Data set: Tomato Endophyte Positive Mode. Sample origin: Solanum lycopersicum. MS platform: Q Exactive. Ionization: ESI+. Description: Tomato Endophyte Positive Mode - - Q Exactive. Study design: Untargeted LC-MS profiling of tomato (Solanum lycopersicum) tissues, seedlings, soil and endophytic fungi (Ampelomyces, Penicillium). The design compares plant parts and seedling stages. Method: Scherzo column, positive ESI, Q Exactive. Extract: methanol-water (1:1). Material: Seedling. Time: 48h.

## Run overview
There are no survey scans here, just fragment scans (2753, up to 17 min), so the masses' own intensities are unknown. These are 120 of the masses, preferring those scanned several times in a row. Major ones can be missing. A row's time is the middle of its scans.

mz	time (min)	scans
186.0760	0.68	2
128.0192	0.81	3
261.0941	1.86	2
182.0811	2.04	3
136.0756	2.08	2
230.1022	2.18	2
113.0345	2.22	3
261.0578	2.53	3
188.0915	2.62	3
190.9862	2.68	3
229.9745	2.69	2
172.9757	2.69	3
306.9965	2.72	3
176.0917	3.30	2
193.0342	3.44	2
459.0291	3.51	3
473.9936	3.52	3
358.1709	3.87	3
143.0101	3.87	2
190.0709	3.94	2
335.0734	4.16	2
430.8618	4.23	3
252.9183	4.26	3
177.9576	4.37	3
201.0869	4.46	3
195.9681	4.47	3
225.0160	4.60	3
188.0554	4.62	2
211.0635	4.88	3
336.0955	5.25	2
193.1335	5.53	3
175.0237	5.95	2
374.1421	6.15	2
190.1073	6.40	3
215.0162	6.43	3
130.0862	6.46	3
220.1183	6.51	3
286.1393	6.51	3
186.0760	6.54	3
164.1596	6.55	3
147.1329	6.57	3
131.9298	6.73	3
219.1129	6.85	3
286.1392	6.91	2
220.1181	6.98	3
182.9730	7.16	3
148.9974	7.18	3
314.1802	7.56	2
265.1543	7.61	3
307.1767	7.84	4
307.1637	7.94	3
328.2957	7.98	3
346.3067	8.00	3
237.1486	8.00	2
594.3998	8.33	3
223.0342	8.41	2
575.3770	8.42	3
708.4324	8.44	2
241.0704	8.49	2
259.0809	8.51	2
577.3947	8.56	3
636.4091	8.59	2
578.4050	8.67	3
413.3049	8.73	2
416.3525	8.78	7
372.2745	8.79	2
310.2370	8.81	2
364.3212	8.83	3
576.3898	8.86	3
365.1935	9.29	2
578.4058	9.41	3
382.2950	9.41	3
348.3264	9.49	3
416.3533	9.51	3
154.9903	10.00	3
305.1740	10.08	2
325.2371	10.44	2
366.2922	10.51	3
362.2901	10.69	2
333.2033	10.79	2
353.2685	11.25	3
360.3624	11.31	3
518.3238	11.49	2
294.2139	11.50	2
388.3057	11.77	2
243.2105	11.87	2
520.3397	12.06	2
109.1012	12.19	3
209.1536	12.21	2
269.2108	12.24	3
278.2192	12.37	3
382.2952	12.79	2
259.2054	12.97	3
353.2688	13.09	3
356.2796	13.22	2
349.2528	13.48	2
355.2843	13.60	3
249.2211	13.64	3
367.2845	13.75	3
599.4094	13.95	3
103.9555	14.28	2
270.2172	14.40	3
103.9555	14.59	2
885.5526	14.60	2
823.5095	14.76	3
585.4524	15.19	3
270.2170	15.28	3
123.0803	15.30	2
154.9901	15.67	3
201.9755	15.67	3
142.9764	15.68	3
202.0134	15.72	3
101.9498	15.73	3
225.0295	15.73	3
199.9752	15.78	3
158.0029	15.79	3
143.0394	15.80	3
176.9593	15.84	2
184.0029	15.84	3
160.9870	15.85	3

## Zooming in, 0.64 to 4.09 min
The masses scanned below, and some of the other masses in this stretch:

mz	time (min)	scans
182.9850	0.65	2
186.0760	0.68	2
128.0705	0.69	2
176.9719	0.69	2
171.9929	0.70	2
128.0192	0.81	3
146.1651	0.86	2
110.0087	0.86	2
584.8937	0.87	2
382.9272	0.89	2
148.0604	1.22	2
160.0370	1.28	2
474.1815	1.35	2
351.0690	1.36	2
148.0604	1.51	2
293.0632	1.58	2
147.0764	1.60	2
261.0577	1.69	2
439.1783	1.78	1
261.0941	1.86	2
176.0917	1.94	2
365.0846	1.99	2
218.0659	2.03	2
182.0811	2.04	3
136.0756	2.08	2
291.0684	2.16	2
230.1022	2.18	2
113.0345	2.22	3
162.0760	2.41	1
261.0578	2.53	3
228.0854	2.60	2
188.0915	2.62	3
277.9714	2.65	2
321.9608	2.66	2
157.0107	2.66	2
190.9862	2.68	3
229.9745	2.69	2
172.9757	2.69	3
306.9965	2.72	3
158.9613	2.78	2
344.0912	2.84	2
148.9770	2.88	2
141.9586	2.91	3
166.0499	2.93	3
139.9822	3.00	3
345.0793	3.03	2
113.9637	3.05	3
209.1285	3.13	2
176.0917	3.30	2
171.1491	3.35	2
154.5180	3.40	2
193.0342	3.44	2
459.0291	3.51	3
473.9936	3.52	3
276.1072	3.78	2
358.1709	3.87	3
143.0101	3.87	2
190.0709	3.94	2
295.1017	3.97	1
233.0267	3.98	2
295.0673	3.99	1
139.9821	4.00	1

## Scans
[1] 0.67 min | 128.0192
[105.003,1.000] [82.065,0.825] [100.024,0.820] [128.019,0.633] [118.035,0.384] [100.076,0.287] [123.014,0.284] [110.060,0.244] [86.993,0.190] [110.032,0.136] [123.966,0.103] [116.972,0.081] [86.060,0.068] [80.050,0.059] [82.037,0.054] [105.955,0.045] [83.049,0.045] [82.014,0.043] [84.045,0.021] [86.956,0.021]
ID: Reads as magnesium adduct ion (MgC3H6NO3+).

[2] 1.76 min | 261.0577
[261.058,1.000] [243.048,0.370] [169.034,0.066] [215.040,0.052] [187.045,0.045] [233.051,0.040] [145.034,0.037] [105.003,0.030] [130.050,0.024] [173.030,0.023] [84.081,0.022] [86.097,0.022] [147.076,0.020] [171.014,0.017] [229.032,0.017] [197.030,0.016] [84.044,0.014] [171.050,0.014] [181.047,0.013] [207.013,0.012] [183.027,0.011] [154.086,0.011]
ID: Ion C8H14NaO8+, likely [M+Na]+ of C8H14O8; structure open.
Structure candidates for C8H14O8 [M+Na]+, most likely first:
  3,4,5,6-tetrahydroxyoctanedioic acid, O=C(O)CC(O)C(O)C(O)C(O)CC(=O)O: 0.06
  3-Deoxy-manno-oct-2-ulosonic acid, O=C(O)C1(O)CC(O)C(O)C(C(O)CO)O1: 0.04
  not listed: 0.90
Peak assignments:
  169.034 C4H9O7+ loss of C4H5NaO
  187.045 C4H11O8+ loss of C4H3Na
  197.030 C5H9O8+ loss of C3H5Na
  229.032 C7H10NaO7+ loss of CH4O
  243.048 C8H12NaO7+ loss of H2O
  261.058 C8H14NaO8+ precursor

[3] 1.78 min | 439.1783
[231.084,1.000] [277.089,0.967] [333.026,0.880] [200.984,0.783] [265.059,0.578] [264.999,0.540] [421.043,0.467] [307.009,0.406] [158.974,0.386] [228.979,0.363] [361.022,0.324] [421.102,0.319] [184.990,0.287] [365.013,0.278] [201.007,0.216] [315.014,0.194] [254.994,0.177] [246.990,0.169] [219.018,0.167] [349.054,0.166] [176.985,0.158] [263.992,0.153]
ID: Tentative composition C16H32NaO12+. Another ion of the same compound would help confirm this.

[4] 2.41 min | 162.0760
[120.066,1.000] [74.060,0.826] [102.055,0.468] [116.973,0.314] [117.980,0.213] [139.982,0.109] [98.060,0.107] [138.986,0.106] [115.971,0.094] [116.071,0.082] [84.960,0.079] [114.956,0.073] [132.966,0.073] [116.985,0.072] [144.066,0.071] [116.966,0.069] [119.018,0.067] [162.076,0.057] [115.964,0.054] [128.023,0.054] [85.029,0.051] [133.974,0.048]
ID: Ion C6H12NO4+, likely [M+H]+ of C6H11NO4; structure open. A better scan would help confirm this.
Peak assignments:
  74.060 C3H8NO+ loss of C3H4O3
  85.029 C4H5O2+ loss of C2H7NO2
  98.060 C5H8NO+ loss of CH2O2 + H2O
  102.055 C4H8NO2+ loss of C2H4O2
  116.071 C5H10NO2+ loss of CH2O2
  120.066 C4H10NO3+ loss of C2H2O
  144.066 C6H10NO3+ loss of H2O
  162.076 C6H12NO4+ precursor

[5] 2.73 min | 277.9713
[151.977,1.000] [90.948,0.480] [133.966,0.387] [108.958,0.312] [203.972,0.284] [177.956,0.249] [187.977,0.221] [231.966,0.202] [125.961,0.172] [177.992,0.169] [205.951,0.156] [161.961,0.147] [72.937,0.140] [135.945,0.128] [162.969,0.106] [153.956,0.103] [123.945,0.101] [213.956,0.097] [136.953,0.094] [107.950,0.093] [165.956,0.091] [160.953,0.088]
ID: Reads as inorganic or metal-containing ion.

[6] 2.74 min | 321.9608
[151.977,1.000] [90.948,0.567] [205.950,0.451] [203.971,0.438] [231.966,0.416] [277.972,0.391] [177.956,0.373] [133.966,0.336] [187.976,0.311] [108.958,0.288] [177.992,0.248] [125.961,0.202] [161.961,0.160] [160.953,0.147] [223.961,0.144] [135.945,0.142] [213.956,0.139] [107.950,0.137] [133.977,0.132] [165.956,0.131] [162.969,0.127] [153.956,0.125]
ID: Reads as inorganic or metal-containing ion.

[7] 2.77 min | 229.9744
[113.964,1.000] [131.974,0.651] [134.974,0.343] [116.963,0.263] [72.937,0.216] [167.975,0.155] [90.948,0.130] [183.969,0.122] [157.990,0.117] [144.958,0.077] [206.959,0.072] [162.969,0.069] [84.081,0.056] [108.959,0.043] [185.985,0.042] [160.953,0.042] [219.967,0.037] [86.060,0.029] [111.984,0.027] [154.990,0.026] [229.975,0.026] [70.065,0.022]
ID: Reads as inorganic or metal-containing ion.

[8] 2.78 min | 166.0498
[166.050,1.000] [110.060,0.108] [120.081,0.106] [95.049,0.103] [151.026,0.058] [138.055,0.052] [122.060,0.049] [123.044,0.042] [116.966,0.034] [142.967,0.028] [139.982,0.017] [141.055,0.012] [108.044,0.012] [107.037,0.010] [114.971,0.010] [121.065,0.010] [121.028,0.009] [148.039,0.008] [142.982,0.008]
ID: Ion C8H8NO3+, likely [M+H]+ of C8H7NO3; structure open.
Structure candidates for C8H7NO3 [M+H]+, most likely first:
  Coixol, COc1ccc2nc(O)oc2c1: 0.45
  5-methoxy-3H-1,3-benzoxazol-2-one, COc1ccc2oc(=O)[nH]c2c1: 0.11
  not listed: 0.44
Peak assignments:
  95.049 C6H7O+ loss of C2HNO2
  108.044 C6H6NO+ loss of C2H2O2
  110.060 C6H8NO+ loss of C2O2
  121.028 C7H5O2+ loss of CH3NO
  122.060 C7H8NO+ loss of CO2
  123.044 C7H7O2+ loss of HNCO
  138.055 C7H8NO2+ loss of CO
  148.039 C8H6NO2+ loss of H2O
  151.026 C7H5NO3+•
  166.050 C8H8NO3+ precursor

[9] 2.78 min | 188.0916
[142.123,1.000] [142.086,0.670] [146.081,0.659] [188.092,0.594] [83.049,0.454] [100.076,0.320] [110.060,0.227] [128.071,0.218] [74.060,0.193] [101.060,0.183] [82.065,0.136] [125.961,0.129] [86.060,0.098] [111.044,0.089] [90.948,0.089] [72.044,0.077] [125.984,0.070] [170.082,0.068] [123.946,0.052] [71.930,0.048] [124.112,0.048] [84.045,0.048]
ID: Ion C8H14NO4+, likely [M+H]+ of C8H13NO4; structure open.
Peak assignments:
  72.044 C3H6NO+ loss of C5H8O3
  74.060 C3H8NO+ loss of C5H6O3
  82.065 C5H8N+ loss of C3H6O4
  83.049 C5H7O+ loss of C3H7NO3
  84.045 C4H6NO+ loss of C4H8O3
  86.060 C4H8NO+ loss of C4H6O3
  100.076 C5H10NO+ loss of C3H4O3
  101.060 C5H9O2+ loss of C3H5NO2
  110.060 C6H8NO+ loss of C2H6O3
  111.044 C6H7O2+ loss of C2H7NO2
  128.071 C6H10NO2+ loss of C2H4O2
  142.086 C7H12NO2+ loss of CH2O2
  146.081 C6H12NO3+ loss of C2H2O
  170.082 C8H12NO3+ loss of H2O
  188.092 C8H14NO4+ precursor

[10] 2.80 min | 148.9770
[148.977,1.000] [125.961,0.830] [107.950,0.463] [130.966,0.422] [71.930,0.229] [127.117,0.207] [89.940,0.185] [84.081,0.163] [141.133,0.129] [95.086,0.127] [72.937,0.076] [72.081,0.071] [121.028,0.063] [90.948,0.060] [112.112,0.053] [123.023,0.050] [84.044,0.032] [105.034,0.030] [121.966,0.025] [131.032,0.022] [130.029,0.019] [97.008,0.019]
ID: Reads as iron adduct ion (FeC2H7NO3+).

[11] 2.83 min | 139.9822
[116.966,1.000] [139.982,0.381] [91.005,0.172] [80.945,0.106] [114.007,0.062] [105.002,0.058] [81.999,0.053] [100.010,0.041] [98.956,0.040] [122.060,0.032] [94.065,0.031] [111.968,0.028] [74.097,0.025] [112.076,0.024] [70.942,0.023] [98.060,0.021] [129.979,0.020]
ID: Reads as inorganic or metal-containing ion. A better scan would help confirm this.

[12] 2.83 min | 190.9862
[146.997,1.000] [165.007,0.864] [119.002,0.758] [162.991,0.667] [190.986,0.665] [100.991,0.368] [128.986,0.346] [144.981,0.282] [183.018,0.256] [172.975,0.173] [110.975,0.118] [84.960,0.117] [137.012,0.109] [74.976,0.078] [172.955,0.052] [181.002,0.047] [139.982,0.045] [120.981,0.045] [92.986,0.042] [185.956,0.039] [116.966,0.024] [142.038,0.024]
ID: Reads as calcium adduct ion (CaC4H7O6+).

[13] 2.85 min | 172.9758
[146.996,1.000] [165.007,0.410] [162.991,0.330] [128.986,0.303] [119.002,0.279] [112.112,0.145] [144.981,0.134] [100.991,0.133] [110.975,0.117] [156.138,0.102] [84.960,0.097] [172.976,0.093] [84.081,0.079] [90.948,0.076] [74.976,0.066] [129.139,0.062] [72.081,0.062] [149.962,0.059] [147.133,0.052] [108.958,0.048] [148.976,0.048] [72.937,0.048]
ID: Reads as calcium adduct ion (CaC4H5O5+).

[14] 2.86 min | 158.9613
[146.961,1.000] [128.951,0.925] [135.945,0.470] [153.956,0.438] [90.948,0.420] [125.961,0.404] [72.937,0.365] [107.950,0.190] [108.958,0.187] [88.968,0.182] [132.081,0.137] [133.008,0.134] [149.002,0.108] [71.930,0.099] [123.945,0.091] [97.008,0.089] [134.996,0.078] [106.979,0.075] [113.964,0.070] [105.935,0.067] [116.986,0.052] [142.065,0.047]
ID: Reads as salt cluster ion.

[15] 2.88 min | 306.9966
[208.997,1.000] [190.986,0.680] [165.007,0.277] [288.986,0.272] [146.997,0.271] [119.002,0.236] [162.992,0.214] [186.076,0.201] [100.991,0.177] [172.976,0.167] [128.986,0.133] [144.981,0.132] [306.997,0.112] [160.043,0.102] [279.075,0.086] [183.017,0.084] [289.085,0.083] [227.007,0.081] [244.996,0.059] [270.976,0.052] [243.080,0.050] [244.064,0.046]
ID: Reads as calcium adduct ion (CaC8H11O10+).

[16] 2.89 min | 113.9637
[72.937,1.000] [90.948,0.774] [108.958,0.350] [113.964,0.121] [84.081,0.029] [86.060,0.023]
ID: Reads as iron adduct ion (FeC2H4NO+).

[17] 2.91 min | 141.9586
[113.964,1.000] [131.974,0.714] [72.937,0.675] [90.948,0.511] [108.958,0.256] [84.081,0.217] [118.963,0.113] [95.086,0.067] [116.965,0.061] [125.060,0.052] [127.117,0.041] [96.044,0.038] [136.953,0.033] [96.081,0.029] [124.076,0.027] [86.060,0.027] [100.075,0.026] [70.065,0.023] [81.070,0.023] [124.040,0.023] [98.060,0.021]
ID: Reads as inorganic or metal-containing ion.

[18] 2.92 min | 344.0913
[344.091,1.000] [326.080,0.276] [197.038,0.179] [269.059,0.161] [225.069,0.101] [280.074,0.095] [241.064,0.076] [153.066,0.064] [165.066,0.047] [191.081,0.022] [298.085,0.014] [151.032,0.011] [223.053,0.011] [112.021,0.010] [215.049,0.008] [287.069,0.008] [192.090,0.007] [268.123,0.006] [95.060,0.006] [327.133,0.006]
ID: Ion C13H18N3O6S+, likely [M+H]+ of C13H17N3O6S; structure open.
Peak assignments:
  151.032 C7H7N2S+ loss of C6H11NO6
  153.066 C7H9N2O2+ loss of C6H9NO4S
  165.066 C8H9N2O2+ loss of C5H9NO4S
  191.081 C10H11N2O2+ loss of C3H7NO4S
  197.038 C8H9N2O2S+ loss of C5H9NO4
  225.069 C10H13N2O2S+ loss of C3H5NO4
  241.064 C10H13N2O3S+ loss of C3H5NO3
  269.059 C11H13N2O4S+ loss of C2H5NO2
  280.074 C12H14N3O3S+ loss of CH2O2 + H2O
  298.085 C12H16N3O4S+ loss of CH2O2
  326.080 C13H16N3O5S+ loss of H2O
  344.091 C13H18N3O6S+ precursor

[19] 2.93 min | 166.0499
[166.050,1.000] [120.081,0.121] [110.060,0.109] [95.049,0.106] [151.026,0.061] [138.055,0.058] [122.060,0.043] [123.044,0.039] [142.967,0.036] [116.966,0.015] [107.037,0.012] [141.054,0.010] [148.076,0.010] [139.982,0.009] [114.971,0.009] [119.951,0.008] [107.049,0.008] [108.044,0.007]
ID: Ion C8H8NO3+, likely [M+H]+ of C8H7NO3; structure open.
Structure candidates for C8H7NO3 [M+H]+, most likely first:
  Coixol, COc1ccc2nc(O)oc2c1: 0.45
  5-methoxy-3H-1,3-benzoxazol-2-one, COc1ccc2oc(=O)[nH]c2c1: 0.11
  not listed: 0.44
Peak assignments:
  95.049 C6H7O+ loss of C2HNO2
  107.049 C7H7O+ loss of CHNO2
  108.044 C6H6NO+ loss of C2H2O2
  110.060 C6H8NO+ loss of C2O2
  122.060 C7H8NO+ loss of CO2
  123.044 C7H7O2+ loss of HNCO
  138.055 C7H8NO2+ loss of CO
  151.026 C7H5NO3+•
  166.050 C8H8NO3+ precursor

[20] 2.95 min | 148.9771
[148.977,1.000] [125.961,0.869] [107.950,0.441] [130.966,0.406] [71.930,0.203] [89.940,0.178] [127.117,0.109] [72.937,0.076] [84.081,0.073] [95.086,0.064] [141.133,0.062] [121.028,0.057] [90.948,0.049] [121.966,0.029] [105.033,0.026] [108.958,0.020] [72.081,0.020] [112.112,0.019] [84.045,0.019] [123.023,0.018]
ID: Reads as iron adduct ion (FeC2H7NO3+).

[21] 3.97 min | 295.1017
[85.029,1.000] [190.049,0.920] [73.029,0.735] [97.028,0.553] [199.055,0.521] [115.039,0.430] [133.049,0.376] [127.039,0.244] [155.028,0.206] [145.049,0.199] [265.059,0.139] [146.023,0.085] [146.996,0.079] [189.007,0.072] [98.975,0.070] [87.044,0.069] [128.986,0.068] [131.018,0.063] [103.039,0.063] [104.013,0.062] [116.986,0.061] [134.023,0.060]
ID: Losses from the precursor: C6H10O5 to 133.049, C6H12O6 to 115.039. Small ions: 127.039 C6H7O3+, 115.039 C5H7O3+, 103.039 C4H7O3+, 97.028 C5H5O2+, 87.044 C4H7O2+, 85.029 C4H5O2+, 73.029 C3H5O2+.

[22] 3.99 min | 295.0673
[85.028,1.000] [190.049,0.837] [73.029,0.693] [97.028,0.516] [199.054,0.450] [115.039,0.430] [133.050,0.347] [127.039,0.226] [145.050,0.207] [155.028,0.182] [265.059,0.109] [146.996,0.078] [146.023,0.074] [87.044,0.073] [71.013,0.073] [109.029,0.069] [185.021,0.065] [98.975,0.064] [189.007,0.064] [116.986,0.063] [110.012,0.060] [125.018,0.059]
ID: Ranked ion formulas (unconfirmed): C11H11N4O6+ 0.66. If right, neutral C11H10N4O6, [M+H]+. If C11H11N4O6+: fragments: 190.049 C10H8NO3+, 127.039 C6H7O3+, 115.039 C5H7O3+, 109.029 C6H5O2+, 97.028 C5H5O2+, 87.044 C4H7O2+, 85.028 C4H5O2+, 73.029 C3H5O2+, 71.013 C3H3O2+.

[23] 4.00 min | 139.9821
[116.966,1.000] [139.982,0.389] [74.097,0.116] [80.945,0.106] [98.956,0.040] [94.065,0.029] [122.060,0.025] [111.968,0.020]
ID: Reads as inorganic or metal-containing ion. A better scan would help confirm this.

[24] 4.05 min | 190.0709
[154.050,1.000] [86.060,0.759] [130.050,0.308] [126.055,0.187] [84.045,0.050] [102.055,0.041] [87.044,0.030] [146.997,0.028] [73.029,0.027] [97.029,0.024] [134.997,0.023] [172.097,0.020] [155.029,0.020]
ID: Ion C7H12NO5+, likely [M+H]+ of C7H11NO5; structure open. Likely class: Carboxylic acids and derivatives.
Structure candidates for C7H11NO5 [M+H]+, most likely first:
  4-[(2-carboxyacetyl)amino]butanoic acid, O=C(O)CCCNC(=O)CC(=O)O (in silico): 0.16
  O=C(O)CCCNC(=O)C(=O)CO (in silico): 0.03
  not listed: 0.81
Peak assignments:
  84.045 C4H6NO+ loss of C3H6O4
  86.060 C4H8NO+ loss of C3H4O4
  102.055 C4H8NO2+ loss of C3H4O3
  126.055 C6H8NO2+ loss of CH2O2 + H2O
  130.050 C5H8NO3+ loss of C2H4O2
  154.050 C7H8NO3+ loss of 2 H2O

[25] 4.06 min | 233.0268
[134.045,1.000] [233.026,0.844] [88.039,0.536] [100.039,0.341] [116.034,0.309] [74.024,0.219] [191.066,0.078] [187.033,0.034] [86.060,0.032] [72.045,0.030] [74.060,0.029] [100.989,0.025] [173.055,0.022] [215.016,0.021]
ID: Tentative composition C6H10NaO8+. A better scan would help confirm this. Much of the strong signal is not assigned to this ion.

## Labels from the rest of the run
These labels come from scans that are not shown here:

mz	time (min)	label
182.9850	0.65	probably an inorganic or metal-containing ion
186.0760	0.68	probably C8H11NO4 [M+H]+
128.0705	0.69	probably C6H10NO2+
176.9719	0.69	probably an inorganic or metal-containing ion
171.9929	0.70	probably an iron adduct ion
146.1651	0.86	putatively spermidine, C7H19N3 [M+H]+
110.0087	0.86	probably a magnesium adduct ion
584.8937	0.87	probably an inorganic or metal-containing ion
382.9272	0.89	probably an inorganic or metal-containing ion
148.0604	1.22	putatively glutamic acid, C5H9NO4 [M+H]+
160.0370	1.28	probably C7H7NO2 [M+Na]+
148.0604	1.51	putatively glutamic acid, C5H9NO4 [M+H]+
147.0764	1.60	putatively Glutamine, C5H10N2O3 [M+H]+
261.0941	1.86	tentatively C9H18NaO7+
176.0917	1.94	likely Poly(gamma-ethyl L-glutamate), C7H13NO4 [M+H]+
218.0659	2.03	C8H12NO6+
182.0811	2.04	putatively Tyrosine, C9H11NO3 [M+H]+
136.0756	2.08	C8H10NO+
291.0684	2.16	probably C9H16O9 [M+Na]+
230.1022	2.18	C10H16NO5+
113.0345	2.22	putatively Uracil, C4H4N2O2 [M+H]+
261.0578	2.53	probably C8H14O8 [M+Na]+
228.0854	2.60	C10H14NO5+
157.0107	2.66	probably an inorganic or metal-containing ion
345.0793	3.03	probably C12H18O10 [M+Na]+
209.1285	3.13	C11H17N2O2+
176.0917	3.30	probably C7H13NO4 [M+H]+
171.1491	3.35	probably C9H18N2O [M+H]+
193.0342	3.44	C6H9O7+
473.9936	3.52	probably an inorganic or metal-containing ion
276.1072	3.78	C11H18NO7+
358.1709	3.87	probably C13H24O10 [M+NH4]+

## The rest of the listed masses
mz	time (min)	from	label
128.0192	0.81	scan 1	probably a magnesium adduct ion
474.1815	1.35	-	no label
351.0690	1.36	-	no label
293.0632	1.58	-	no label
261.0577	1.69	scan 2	probably C8H14O8 [M+Na]+
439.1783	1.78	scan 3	tentatively C16H32NaO12+
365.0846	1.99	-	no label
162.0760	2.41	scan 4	probably C6H11NO4 [M+H]+
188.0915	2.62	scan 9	probably C8H13NO4 [M+H]+
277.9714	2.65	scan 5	probably an inorganic or metal-containing ion
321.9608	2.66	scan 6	probably an inorganic or metal-containing ion
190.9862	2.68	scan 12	probably a calcium adduct ion
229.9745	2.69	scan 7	probably an inorganic or metal-containing ion
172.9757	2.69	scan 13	probably a calcium adduct ion
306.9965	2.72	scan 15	probably a calcium adduct ion
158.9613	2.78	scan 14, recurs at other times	probably a salt cluster ion (perhaps background, or a peak's tail)
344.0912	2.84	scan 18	probably C13H17N3O6S [M+H]+
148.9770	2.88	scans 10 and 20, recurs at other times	probably an iron adduct ion (perhaps background, or a peak's tail)
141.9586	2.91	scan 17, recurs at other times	probably an inorganic or metal-containing ion (perhaps background, or a peak's tail)
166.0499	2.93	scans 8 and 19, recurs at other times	probably C8H7NO3 [M+H]+ (perhaps background, or a peak's tail)
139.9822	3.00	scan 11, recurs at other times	probably an inorganic or metal-containing ion (perhaps background, or a peak's tail)
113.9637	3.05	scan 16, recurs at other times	probably an iron adduct ion (perhaps background, or a peak's tail)
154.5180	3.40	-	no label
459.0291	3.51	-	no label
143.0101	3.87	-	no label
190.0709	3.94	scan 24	probably C7H11NO5 [M+H]+
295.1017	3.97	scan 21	no label
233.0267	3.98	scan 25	tentatively C6H10NaO8+ (the spectrum may be mixed)
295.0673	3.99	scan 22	no label
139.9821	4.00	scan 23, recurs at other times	probably an inorganic or metal-containing ion (perhaps background, or a peak's tail)